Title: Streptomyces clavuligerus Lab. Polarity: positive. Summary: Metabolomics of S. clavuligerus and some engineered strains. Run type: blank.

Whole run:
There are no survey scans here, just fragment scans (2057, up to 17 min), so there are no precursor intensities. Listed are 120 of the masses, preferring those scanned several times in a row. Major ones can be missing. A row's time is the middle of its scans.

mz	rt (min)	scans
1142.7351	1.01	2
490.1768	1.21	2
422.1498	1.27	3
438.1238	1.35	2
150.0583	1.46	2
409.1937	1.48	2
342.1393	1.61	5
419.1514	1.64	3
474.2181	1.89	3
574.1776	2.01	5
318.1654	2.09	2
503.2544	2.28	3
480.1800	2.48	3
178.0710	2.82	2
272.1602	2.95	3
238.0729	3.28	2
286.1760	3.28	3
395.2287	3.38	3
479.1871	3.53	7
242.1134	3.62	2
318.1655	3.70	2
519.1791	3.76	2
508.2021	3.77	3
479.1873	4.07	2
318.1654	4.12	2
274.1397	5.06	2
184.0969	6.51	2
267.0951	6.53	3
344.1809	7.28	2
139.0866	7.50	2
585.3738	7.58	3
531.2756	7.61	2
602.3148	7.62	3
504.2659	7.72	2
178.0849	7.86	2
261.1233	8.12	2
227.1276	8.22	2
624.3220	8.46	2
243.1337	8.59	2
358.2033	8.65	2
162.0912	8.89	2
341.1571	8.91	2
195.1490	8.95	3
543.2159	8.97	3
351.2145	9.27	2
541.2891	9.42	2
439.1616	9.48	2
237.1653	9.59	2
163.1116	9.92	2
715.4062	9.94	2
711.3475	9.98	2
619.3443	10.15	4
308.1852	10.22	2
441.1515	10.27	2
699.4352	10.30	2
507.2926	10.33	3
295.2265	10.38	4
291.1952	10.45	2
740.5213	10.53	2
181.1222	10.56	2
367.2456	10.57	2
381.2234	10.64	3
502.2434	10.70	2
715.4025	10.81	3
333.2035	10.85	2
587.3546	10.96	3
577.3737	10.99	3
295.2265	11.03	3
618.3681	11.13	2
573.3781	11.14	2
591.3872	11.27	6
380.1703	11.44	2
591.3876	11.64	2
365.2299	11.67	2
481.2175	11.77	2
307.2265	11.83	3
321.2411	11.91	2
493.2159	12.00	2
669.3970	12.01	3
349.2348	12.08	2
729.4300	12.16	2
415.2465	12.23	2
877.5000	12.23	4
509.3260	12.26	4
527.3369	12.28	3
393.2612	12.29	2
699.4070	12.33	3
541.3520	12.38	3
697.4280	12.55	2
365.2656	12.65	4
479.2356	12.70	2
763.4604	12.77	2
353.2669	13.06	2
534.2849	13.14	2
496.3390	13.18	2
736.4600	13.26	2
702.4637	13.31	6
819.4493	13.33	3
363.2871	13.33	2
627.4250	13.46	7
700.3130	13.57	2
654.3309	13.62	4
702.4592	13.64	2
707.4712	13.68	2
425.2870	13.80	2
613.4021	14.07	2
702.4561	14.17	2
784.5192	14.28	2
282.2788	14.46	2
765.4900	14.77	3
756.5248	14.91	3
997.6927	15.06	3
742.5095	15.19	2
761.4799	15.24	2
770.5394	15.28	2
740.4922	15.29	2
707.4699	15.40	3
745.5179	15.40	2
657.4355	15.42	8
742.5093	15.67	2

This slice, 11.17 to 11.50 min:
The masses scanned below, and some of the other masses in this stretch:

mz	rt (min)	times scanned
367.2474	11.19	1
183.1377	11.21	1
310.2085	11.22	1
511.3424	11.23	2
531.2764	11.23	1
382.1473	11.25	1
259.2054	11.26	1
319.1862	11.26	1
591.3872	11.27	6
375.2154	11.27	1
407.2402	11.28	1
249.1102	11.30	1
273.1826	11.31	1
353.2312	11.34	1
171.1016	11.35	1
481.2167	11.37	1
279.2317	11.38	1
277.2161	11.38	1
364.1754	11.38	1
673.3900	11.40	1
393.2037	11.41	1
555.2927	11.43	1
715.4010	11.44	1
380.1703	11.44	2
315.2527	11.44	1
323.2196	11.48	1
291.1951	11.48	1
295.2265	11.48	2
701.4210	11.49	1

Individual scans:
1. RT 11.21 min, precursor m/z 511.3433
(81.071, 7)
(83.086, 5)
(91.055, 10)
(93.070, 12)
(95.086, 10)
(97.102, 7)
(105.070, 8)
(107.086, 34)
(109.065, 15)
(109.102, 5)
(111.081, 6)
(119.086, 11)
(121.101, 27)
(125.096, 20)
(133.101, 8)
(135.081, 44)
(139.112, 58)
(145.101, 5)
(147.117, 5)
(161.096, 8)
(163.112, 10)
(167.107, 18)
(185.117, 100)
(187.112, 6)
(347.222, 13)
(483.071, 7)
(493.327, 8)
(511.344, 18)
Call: The ion is C32H47O5+. Estimated probability 1.00.
Peaks: 81.071 = C6H9+; 83.086 = C6H11+; 91.055 = C7H7+; 93.070 = C7H9+; 95.086 = C7H11+; 97.102 = C7H13+; 105.070 = C8H9+; 107.086 = C8H11+; 109.065 = C7H9O+; 109.102 = C8H13+; 111.081 = C7H11O+; 119.086 = C9H11+; 121.101 = C9H13+; 125.096 = C8H13O+; 133.101 = C10H13+; 135.081 = C9H11O+; 139.112 = C9H15O+; 145.101 = C11H13+; 147.117 = C11H15+; 161.096 = C11H13O+; 163.112 = C11H15O+; 167.107 = C10H15O2+; 185.117 = C10H17O3+; 187.112 = C13H15O+; 347.222 = C21H31O4+; 511.344 = precursor

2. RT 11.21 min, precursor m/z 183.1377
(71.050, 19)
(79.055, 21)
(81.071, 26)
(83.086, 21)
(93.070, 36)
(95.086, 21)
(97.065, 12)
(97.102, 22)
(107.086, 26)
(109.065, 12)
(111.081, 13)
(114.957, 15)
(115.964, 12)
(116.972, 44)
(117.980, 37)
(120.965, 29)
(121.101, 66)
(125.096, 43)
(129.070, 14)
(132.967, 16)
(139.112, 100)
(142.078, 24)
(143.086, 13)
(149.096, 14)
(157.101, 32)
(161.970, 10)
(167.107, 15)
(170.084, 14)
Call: The ion is C11H19O2+. Estimated probability 0.99.
Peaks: 71.050 = C4H7O+; 79.055 = C6H7+; 81.071 = C6H9+; 83.086 = C6H11+; 93.070 = C7H9+; 95.086 = C7H11+; 97.065 = C6H9O+; 97.102 = C7H13+; 107.086 = C8H11+; 109.065 = C7H9O+; 111.081 = C7H11O+; 121.101 = C9H13+; 125.096 = C8H13O+; 139.112 = C9H15O+; 149.096 = C10H13O+; 167.107 = C10H15O2+

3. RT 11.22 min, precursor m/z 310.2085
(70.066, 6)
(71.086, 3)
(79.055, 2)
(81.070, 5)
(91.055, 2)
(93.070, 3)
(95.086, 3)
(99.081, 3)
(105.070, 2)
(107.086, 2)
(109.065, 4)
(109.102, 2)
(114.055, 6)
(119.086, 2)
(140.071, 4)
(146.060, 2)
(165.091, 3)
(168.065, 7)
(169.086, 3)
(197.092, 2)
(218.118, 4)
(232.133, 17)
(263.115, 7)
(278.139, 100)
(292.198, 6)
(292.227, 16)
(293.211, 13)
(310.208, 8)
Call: Fragments with one fitting formula: 114.055 C5H8NO2+, 70.066 C4H8N+.

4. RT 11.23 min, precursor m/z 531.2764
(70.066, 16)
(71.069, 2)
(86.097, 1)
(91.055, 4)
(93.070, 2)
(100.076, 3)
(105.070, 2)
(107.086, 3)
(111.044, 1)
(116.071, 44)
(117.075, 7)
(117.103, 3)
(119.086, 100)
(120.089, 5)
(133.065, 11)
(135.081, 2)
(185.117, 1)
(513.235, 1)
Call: Fragments with one fitting formula: 119.086 C9H11+, 116.071 C5H10NO2+, 70.066 C4H8N+. Formula candidates: C21H43N2O13+ 0.20.

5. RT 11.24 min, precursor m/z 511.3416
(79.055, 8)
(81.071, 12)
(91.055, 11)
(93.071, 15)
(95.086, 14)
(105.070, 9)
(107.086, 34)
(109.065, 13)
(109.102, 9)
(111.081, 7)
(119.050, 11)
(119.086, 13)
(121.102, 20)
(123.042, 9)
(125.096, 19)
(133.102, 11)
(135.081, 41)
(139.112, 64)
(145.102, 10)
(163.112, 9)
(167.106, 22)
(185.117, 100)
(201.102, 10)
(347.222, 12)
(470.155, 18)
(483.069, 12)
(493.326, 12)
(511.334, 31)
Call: The ion is C32H47O5+. Estimated probability 1.00.
Peaks: 79.055 = C6H7+; 81.071 = C6H9+; 91.055 = C7H7+; 93.071 = C7H9+; 95.086 = C7H11+; 105.070 = C8H9+; 107.086 = C8H11+; 109.065 = C7H9O+; 109.102 = C8H13+; 111.081 = C7H11O+; 119.050 = C8H7O+; 119.086 = C9H11+; 121.102 = C9H13+; 125.096 = C8H13O+; 133.102 = C10H13+; 135.081 = C9H11O+; 139.112 = C9H15O+; 145.102 = C11H13+; 163.112 = C11H15O+; 167.106 = C10H15O2+; 185.117 = C10H17O3+; 347.222 = C21H31O4+

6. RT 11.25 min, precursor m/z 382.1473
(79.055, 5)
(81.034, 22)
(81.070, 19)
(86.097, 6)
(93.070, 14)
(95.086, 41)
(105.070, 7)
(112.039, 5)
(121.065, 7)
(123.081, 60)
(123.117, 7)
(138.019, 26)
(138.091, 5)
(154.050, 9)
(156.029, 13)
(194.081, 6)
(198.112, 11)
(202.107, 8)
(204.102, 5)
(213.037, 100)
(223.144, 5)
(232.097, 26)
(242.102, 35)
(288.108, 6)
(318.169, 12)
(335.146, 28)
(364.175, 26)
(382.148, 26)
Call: Fragments with one fitting formula: 156.029 C6H6NO4+, 123.117 C9H15+, 123.081 C8H11O+, 121.065 C8H9O+, 112.039 C5H6NO2+, 105.070 C8H9+, 95.086 C7H11+, 93.070 C7H9+, 86.097 C5H12N+, 81.070 C6H9+, 81.034 C5H5O+, 79.055 C6H7+. Formula candidates: C16H25NNaO8+ 0.20.

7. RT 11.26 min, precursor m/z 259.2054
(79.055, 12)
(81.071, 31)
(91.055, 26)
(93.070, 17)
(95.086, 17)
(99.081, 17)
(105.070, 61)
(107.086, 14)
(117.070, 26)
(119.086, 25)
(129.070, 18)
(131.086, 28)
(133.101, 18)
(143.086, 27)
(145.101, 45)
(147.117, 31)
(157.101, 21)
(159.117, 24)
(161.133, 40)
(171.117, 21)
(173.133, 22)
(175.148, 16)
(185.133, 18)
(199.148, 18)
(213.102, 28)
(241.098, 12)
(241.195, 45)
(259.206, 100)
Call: The ion is C18H27O+. Estimated probability 1.00. Class: Fatty Acyls.
Peaks: 79.055 = C6H7+; 81.071 = C6H9+; 91.055 = C7H7+; 93.070 = C7H9+; 95.086 = C7H11+; 99.081 = C6H11O+; 105.070 = C8H9+; 107.086 = C8H11+; 117.070 = C9H9+; 119.086 = C9H11+; 129.070 = C10H9+; 131.086 = C10H11+; 133.101 = C10H13+; 143.086 = C11H11+; 145.101 = C11H13+; 147.117 = C11H15+; 157.101 = C12H13+; 159.117 = C12H15+; 161.133 = C12H17+; 171.117 = C13H15+; 173.133 = C13H17+; 175.148 = C13H19+; 185.133 = C14H17+; 199.148 = C15H19+; 241.195 = C18H25+; 259.206 = precursor

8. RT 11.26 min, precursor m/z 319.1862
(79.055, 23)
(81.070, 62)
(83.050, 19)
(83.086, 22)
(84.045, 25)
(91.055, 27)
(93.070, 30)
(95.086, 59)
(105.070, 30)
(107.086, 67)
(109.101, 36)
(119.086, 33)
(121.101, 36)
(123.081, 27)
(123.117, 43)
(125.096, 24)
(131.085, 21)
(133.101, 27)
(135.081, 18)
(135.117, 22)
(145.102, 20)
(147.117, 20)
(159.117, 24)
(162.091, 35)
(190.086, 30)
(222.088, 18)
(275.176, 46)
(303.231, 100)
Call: Fragments with one fitting formula: 159.117 C12H15+, 147.117 C11H15+, 145.102 C11H13+, 135.117 C10H15+, 135.081 C9H11O+, 133.101 C10H13+, 123.117 C9H15+, 123.081 C8H11O+, 121.101 C9H13+, 119.086 C9H11+, 109.101 C8H13+, 107.086 C8H11+, 105.070 C8H9+, 95.086 C7H11+, 93.070 C7H9+, 91.055 C7H7+, 84.045 C4H6NO+, 83.086 C6H11+, 83.050 C5H7O+, 81.070 C6H9+, 79.055 C6H7+.

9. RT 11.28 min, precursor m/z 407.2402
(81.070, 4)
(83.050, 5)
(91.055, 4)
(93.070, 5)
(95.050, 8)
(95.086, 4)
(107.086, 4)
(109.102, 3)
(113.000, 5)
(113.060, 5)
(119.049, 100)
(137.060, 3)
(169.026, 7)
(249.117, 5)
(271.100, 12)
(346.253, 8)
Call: Fragments with one fitting formula: 113.060 C6H9O2+, 95.050 C6H7O+, 83.050 C5H7O+. Formula candidates: C21H36NaO6+ 0.26.

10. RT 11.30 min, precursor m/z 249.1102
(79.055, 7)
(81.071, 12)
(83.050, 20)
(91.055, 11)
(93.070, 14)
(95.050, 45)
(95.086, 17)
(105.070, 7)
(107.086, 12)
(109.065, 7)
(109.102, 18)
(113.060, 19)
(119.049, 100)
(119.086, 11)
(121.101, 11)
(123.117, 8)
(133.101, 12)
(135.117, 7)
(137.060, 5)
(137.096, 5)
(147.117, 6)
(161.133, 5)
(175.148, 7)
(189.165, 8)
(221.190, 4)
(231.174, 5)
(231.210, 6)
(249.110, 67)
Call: Tentative composition C12H18NaO4+. The call may need more than this one scan. Estimated probability 0.60.
Peaks: 79.055 = C6H7+; 81.071 = C6H9+; 83.050 = C5H7O+; 91.055 = C7H7+; 93.070 = C7H9+; 95.050 = C6H7O+; 95.086 = C7H11+; 105.070 = C8H9+; 107.086 = C8H11+; 109.065 = C7H9O+; 109.102 = C8H13+; 113.060 = C6H9O2+; 119.049 = C8H7O+; 119.086 = C9H11+; 121.101 = C9H13+; 123.117 = C9H15+; 133.101 = C10H13+; 135.117 = C10H15+; 137.060 = C8H9O2+; 137.096 = C9H13O+; 147.117 = C11H15+; 249.110 = precursor

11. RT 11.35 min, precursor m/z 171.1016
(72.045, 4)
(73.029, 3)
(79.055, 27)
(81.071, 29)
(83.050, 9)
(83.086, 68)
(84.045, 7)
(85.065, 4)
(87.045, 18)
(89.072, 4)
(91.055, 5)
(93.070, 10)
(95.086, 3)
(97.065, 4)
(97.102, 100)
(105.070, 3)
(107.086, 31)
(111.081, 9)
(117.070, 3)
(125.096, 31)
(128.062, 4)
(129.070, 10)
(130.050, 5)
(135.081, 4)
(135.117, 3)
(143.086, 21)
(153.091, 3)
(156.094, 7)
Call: The ion is C9H15O3+. Estimated probability 1.00.
Structure candidates for C9H14O3 [M+H]+, most likely first: 3-butyl-3-methyloxolane-2,5-dione, CCCCC1(C)CC(=O)OC1=O: 0.06; 4-butyloxane-2,6-dione, CCCCC1CC(=O)OC(=O)C1: 0.04; something else: 0.90
Peaks: 79.055 = C6H7+; 81.071 = C6H9+; 83.050 = C5H7O+; 83.086 = C6H11+; 87.045 = C4H7O2+; 91.055 = C7H7+; 93.070 = C7H9+; 97.065 = C6H9O+; 97.102 = C7H13+; 107.086 = C8H11+; 111.081 = C7H11O+; 125.096 = C8H13O+

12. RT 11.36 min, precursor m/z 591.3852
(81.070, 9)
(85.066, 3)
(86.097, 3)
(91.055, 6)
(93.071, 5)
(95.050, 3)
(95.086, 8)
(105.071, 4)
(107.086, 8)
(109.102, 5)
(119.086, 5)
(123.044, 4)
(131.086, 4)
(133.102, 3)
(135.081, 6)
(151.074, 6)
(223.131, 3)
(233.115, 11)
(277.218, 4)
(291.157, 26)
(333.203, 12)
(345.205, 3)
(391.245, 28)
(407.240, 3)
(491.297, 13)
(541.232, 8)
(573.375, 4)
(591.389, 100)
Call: Mass differences fit H2O to 573.375. Fragments with one fitting formula: 135.081 C9H11O+, 133.102 C10H13+, 131.086 C10H11+, 123.044 C7H7O2+, 119.086 C9H11+, 109.102 C8H13+, 107.086 C8H11+, 95.086 C7H11+, 95.050 C6H7O+, 85.066 C5H9O+, 81.070 C6H9+.

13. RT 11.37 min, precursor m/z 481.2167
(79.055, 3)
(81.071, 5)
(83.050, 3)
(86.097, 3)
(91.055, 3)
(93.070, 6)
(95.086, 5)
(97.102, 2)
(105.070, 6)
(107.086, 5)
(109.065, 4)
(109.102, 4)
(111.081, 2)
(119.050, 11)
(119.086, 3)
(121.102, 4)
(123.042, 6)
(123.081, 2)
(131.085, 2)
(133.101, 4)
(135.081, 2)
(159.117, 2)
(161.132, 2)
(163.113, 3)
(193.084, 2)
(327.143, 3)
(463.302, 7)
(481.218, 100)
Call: Fragments with one fitting formula: 161.132 C12H17+, 159.117 C12H15+, 135.081 C9H11O+, 133.101 C10H13+, 131.085 C10H11+, 123.081 C8H11O+, 121.102 C9H13+, 119.086 C9H11+, 111.081 C7H11O+, 109.102 C8H13+, 109.065 C7H9O+, 107.086 C8H11+, 105.070 C8H9+, 97.102 C7H13+, 95.086 C7H11+, 93.070 C7H9+, 86.097 C5H12N+, 79.055 C6H7+.

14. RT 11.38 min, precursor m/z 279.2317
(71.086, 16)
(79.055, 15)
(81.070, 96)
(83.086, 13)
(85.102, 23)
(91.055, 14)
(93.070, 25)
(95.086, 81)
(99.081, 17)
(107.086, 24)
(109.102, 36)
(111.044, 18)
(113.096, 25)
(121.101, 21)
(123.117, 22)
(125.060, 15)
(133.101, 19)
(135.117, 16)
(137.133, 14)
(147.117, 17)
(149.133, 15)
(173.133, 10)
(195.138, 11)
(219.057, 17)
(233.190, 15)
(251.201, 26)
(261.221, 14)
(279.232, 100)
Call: Probably FA 18:3, C18H30O2, as [M+H]+. Estimated probability 0.80.
Peaks: 71.086 = C5H11+; 79.055 = C6H7+; 81.070 = C6H9+; 83.086 = C6H11+; 85.102 = C6H13+; 91.055 = C7H7+; 93.070 = C7H9+; 95.086 = C7H11+; 99.081 = C6H11O+; 107.086 = C8H11+; 109.102 = C8H13+; 111.044 = C6H7O2+; 113.096 = C7H13O+; 121.101 = C9H13+; 123.117 = C9H15+; 125.060 = C7H9O2+; 133.101 = C10H13+; 135.117 = C10H15+; 137.133 = C10H17+; 147.117 = C11H15+; 149.133 = C11H17+; 195.138 = C12H19O2+; 233.190 = C16H25O+; 251.201 = C16H27O2+; 261.221 = C18H29O+; 279.232 = precursor

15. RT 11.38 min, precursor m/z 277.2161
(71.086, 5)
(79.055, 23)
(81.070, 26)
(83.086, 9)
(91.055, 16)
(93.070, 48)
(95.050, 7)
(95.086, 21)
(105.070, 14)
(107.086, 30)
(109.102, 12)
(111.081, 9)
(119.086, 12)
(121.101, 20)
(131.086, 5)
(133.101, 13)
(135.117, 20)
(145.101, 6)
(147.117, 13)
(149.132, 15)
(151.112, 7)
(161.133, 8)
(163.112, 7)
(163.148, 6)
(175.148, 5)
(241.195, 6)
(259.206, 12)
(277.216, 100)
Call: The ion is C18H29O2+. Estimated probability 1.00.
Peaks: 71.086 = C5H11+; 79.055 = C6H7+; 81.070 = C6H9+; 83.086 = C6H11+; 91.055 = C7H7+; 93.070 = C7H9+; 95.050 = C6H7O+; 95.086 = C7H11+; 105.070 = C8H9+; 107.086 = C8H11+; 109.102 = C8H13+; 111.081 = C7H11O+; 119.086 = C9H11+; 121.101 = C9H13+; 131.086 = C10H11+; 133.101 = C10H13+; 135.117 = C10H15+; 145.101 = C11H13+; 147.117 = C11H15+; 149.132 = C11H17+; 151.112 = C10H15O+; 161.133 = C12H17+; 163.112 = C11H15O+; 163.148 = C12H19+; 175.148 = C13H19+; 241.195 = C18H25+; 259.206 = C18H27O+; 277.216 = precursor

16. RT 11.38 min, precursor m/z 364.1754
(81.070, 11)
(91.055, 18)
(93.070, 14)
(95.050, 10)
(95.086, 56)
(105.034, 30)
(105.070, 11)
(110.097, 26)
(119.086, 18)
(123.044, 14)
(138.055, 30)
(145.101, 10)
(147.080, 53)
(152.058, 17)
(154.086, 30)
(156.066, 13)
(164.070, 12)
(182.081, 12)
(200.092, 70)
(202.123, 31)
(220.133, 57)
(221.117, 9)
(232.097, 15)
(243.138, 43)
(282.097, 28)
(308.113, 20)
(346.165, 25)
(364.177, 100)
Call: The ion is C19H26NO6+. Estimated probability 0.99.
Peaks: 81.070 = C6H9+; 91.055 = C7H7+; 93.070 = C7H9+; 95.050 = C6H7O+; 95.086 = C7H11+; 105.034 = C7H5O+; 105.070 = C8H9+; 110.097 = C7H12N+; 119.086 = C9H11+; 123.044 = C7H7O2+; 138.055 = C7H8NO2+; 145.101 = C11H13+; 147.080 = C10H11O+; 154.086 = C8H12NO2+; 156.066 = C7H10NO3+; 164.070 = C9H10NO2+; 182.081 = C9H12NO3+; 200.092 = C9H14NO4+; 202.123 = C13H16NO+; 220.133 = C13H18NO2+; 221.117 = C13H17O3+; 232.097 = C13H14NO3+; 243.138 = C16H19O2+; 282.097 = C13H16NO6+; 308.113 = C15H18NO6+; 346.165 = C19H24NO5+; 364.177 = precursor

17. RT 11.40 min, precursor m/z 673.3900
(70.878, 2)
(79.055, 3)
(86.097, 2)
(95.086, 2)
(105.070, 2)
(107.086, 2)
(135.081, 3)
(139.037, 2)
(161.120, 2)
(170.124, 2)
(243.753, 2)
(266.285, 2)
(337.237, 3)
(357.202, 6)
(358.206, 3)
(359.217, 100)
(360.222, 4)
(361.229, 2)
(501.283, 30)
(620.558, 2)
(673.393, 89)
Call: Formula candidates: C33H57N2O12+ 0.22.

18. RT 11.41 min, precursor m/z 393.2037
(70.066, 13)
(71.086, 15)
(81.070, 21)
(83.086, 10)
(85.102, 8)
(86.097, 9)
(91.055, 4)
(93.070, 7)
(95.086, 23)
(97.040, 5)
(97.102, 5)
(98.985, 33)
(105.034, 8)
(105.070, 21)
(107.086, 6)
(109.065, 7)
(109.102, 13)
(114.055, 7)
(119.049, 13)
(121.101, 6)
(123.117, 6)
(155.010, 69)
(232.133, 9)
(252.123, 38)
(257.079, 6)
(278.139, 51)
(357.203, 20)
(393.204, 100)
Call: Fragments with one fitting formula: 123.117 C9H15+, 121.101 C9H13+, 114.055 C5H8NO2+, 109.102 C8H13+, 109.065 C7H9O+, 107.086 C8H11+, 105.070 C8H9+, 97.102 C7H13+, 97.040 C4H5N2O+, 95.086 C7H11+, 93.070 C7H9+, 91.055 C7H7+, 86.097 C5H12N+, 85.102 C6H13+, 83.086 C6H11+, 81.070 C6H9+.

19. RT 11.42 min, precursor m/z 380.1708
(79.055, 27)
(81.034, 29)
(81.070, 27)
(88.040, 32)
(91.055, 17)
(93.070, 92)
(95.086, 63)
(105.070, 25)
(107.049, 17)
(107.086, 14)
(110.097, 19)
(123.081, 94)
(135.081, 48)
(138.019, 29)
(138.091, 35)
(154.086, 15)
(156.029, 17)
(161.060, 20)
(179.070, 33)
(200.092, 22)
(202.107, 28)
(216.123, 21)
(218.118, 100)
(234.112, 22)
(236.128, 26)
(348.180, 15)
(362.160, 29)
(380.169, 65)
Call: Ion C19H26NO7+, likely [M+H]+ of C19H25NO7; structure open. Estimated probability 0.78.
Peaks: 79.055 = C6H7+; 81.034 = C5H5O+; 81.070 = C6H9+; 88.040 = C3H6NO2+; 91.055 = C7H7+; 93.070 = C7H9+; 95.086 = C7H11+; 105.070 = C8H9+; 107.049 = C7H7O+; 107.086 = C8H11+; 110.097 = C7H12N+; 123.081 = C8H11O+; 135.081 = C9H11O+; 138.019 = C6H4NO3+; 138.091 = C8H12NO+; 154.086 = C8H12NO2+; 156.029 = C6H6NO4+; 161.060 = C10H9O2+; 179.070 = C10H11O3+; 200.092 = C9H14NO4+; 202.107 = C9H16NO4+; 216.123 = C10H18NO4+; 218.118 = C13H16NO2+; 234.112 = C13H16NO3+; 236.128 = C13H18NO3+; 362.160 = C19H24NO6+; 380.169 = precursor

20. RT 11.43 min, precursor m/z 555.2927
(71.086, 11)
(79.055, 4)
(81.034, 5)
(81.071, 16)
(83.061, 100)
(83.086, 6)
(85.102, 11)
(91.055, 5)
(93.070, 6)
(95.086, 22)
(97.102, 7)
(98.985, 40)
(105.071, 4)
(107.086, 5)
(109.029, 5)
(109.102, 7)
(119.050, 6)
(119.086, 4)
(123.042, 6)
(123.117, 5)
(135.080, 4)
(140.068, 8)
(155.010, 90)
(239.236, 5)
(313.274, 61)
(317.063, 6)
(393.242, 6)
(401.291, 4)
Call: The ion is C25H48O11P+. Estimated probability 0.91. Class: Glycerophospholipids.
Peaks: 71.086 = C5H11+; 79.055 = C6H7+; 81.034 = C5H5O+; 81.071 = C6H9+; 83.086 = C6H11+; 85.102 = C6H13+; 91.055 = C7H7+; 93.070 = C7H9+; 95.086 = C7H11+; 97.102 = C7H13+; 98.985 = H4O4P+; 105.071 = C8H9+; 107.086 = C8H11+; 109.029 = C6H5O2+; 109.102 = C8H13+; 119.050 = C8H7O+; 119.086 = C9H11+; 123.117 = C9H15+; 135.080 = C9H11O+; 155.010 = C3H8O5P+; 239.236 = C16H31O+; 313.274 = C19H37O3+; 317.063 = C9H18O10P+; 393.242 = C19H38O6P+; 401.291 = C22H41O6+

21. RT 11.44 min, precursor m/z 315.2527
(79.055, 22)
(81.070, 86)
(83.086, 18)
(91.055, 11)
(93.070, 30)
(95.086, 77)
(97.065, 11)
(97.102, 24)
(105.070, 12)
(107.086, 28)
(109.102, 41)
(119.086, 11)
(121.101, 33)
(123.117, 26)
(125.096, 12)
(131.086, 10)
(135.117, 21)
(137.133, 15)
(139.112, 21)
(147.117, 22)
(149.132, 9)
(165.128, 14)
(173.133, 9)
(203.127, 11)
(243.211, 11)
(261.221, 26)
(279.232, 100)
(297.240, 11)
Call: Ion C18H35O4+, likely [M+H]+ of C18H34O4; structure open. Estimated probability 0.81.
Structure candidates for C18H34O4 [M+H]+, most likely first: 18-hydroxy-(9,10)-epoxy-octadecanoate, O=C(O)CCCCCCCC1OC1CCCCCCCCO: 0.10; something else: 0.90
Peaks: 79.055 = C6H7+; 81.070 = C6H9+; 83.086 = C6H11+; 91.055 = C7H7+; 93.070 = C7H9+; 95.086 = C7H11+; 97.065 = C6H9O+; 97.102 = C7H13+; 105.070 = C8H9+; 107.086 = C8H11+; 109.102 = C8H13+; 119.086 = C9H11+; 121.101 = C9H13+; 123.117 = C9H15+; 125.096 = C8H13O+; 131.086 = C10H11+; 135.117 = C10H15+; 137.133 = C10H17+; 139.112 = C9H15O+; 147.117 = C11H15+; 149.132 = C11H17+; 165.128 = C11H17O+; 173.133 = C13H17+; 203.127 = C10H19O4+; 243.211 = C18H27+; 261.221 = C18H29O+; 279.232 = C18H31O2+

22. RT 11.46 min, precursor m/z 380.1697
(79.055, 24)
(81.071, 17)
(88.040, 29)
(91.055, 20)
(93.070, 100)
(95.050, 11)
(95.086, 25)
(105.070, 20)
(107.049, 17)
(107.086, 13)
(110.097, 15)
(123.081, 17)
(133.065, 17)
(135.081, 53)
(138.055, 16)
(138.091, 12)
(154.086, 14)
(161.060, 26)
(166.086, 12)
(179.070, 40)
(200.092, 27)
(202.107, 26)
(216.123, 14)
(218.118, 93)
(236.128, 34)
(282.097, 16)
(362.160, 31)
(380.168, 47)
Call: Ion C19H26NO7+, likely [M+H]+ of C19H25NO7; structure open. Estimated probability 0.79.
Peaks: 79.055 = C6H7+; 81.071 = C6H9+; 88.040 = C3H6NO2+; 91.055 = C7H7+; 93.070 = C7H9+; 95.050 = C6H7O+; 95.086 = C7H11+; 105.070 = C8H9+; 107.049 = C7H7O+; 107.086 = C8H11+; 110.097 = C7H12N+; 123.081 = C8H11O+; 133.065 = C9H9O+; 135.081 = C9H11O+; 138.055 = C7H8NO2+; 138.091 = C8H12NO+; 154.086 = C8H12NO2+; 161.060 = C10H9O2+; 166.086 = C9H12NO2+; 179.070 = C10H11O3+; 200.092 = C9H14NO4+; 202.107 = C9H16NO4+; 216.123 = C10H18NO4+; 218.118 = C13H16NO2+; 236.128 = C13H18NO3+; 282.097 = C13H16NO6+; 362.160 = C19H24NO6+; 380.168 = precursor

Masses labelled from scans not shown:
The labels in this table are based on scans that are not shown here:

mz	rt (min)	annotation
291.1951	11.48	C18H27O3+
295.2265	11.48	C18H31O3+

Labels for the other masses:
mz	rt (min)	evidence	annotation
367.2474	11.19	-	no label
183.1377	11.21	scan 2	C11H19O2+
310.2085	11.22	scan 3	no label
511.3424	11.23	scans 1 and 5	C32H47O5+
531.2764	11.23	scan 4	no label
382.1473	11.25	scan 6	no label
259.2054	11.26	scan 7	C18H27O+
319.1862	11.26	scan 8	no label
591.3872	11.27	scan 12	no label
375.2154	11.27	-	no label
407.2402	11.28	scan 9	no label
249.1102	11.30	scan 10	tentatively C12H18NaO4+
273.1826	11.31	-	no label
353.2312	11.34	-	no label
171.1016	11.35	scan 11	C9H15O3+
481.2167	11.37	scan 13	no label
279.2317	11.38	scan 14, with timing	likely FA 18:3, C18H30O2 [M+H]+, though it may just be [M+H-2H2O]+ of the molecule that gives 315.2527 (C18H34O4)
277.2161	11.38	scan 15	C18H29O2+
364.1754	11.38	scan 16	C19H26NO6+
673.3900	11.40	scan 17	no label
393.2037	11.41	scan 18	no label
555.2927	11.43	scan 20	C25H48O11P+
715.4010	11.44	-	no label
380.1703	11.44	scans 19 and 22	probably C19H25NO7 [M+H]+
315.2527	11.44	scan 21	probably C18H34O4 [M+H]+
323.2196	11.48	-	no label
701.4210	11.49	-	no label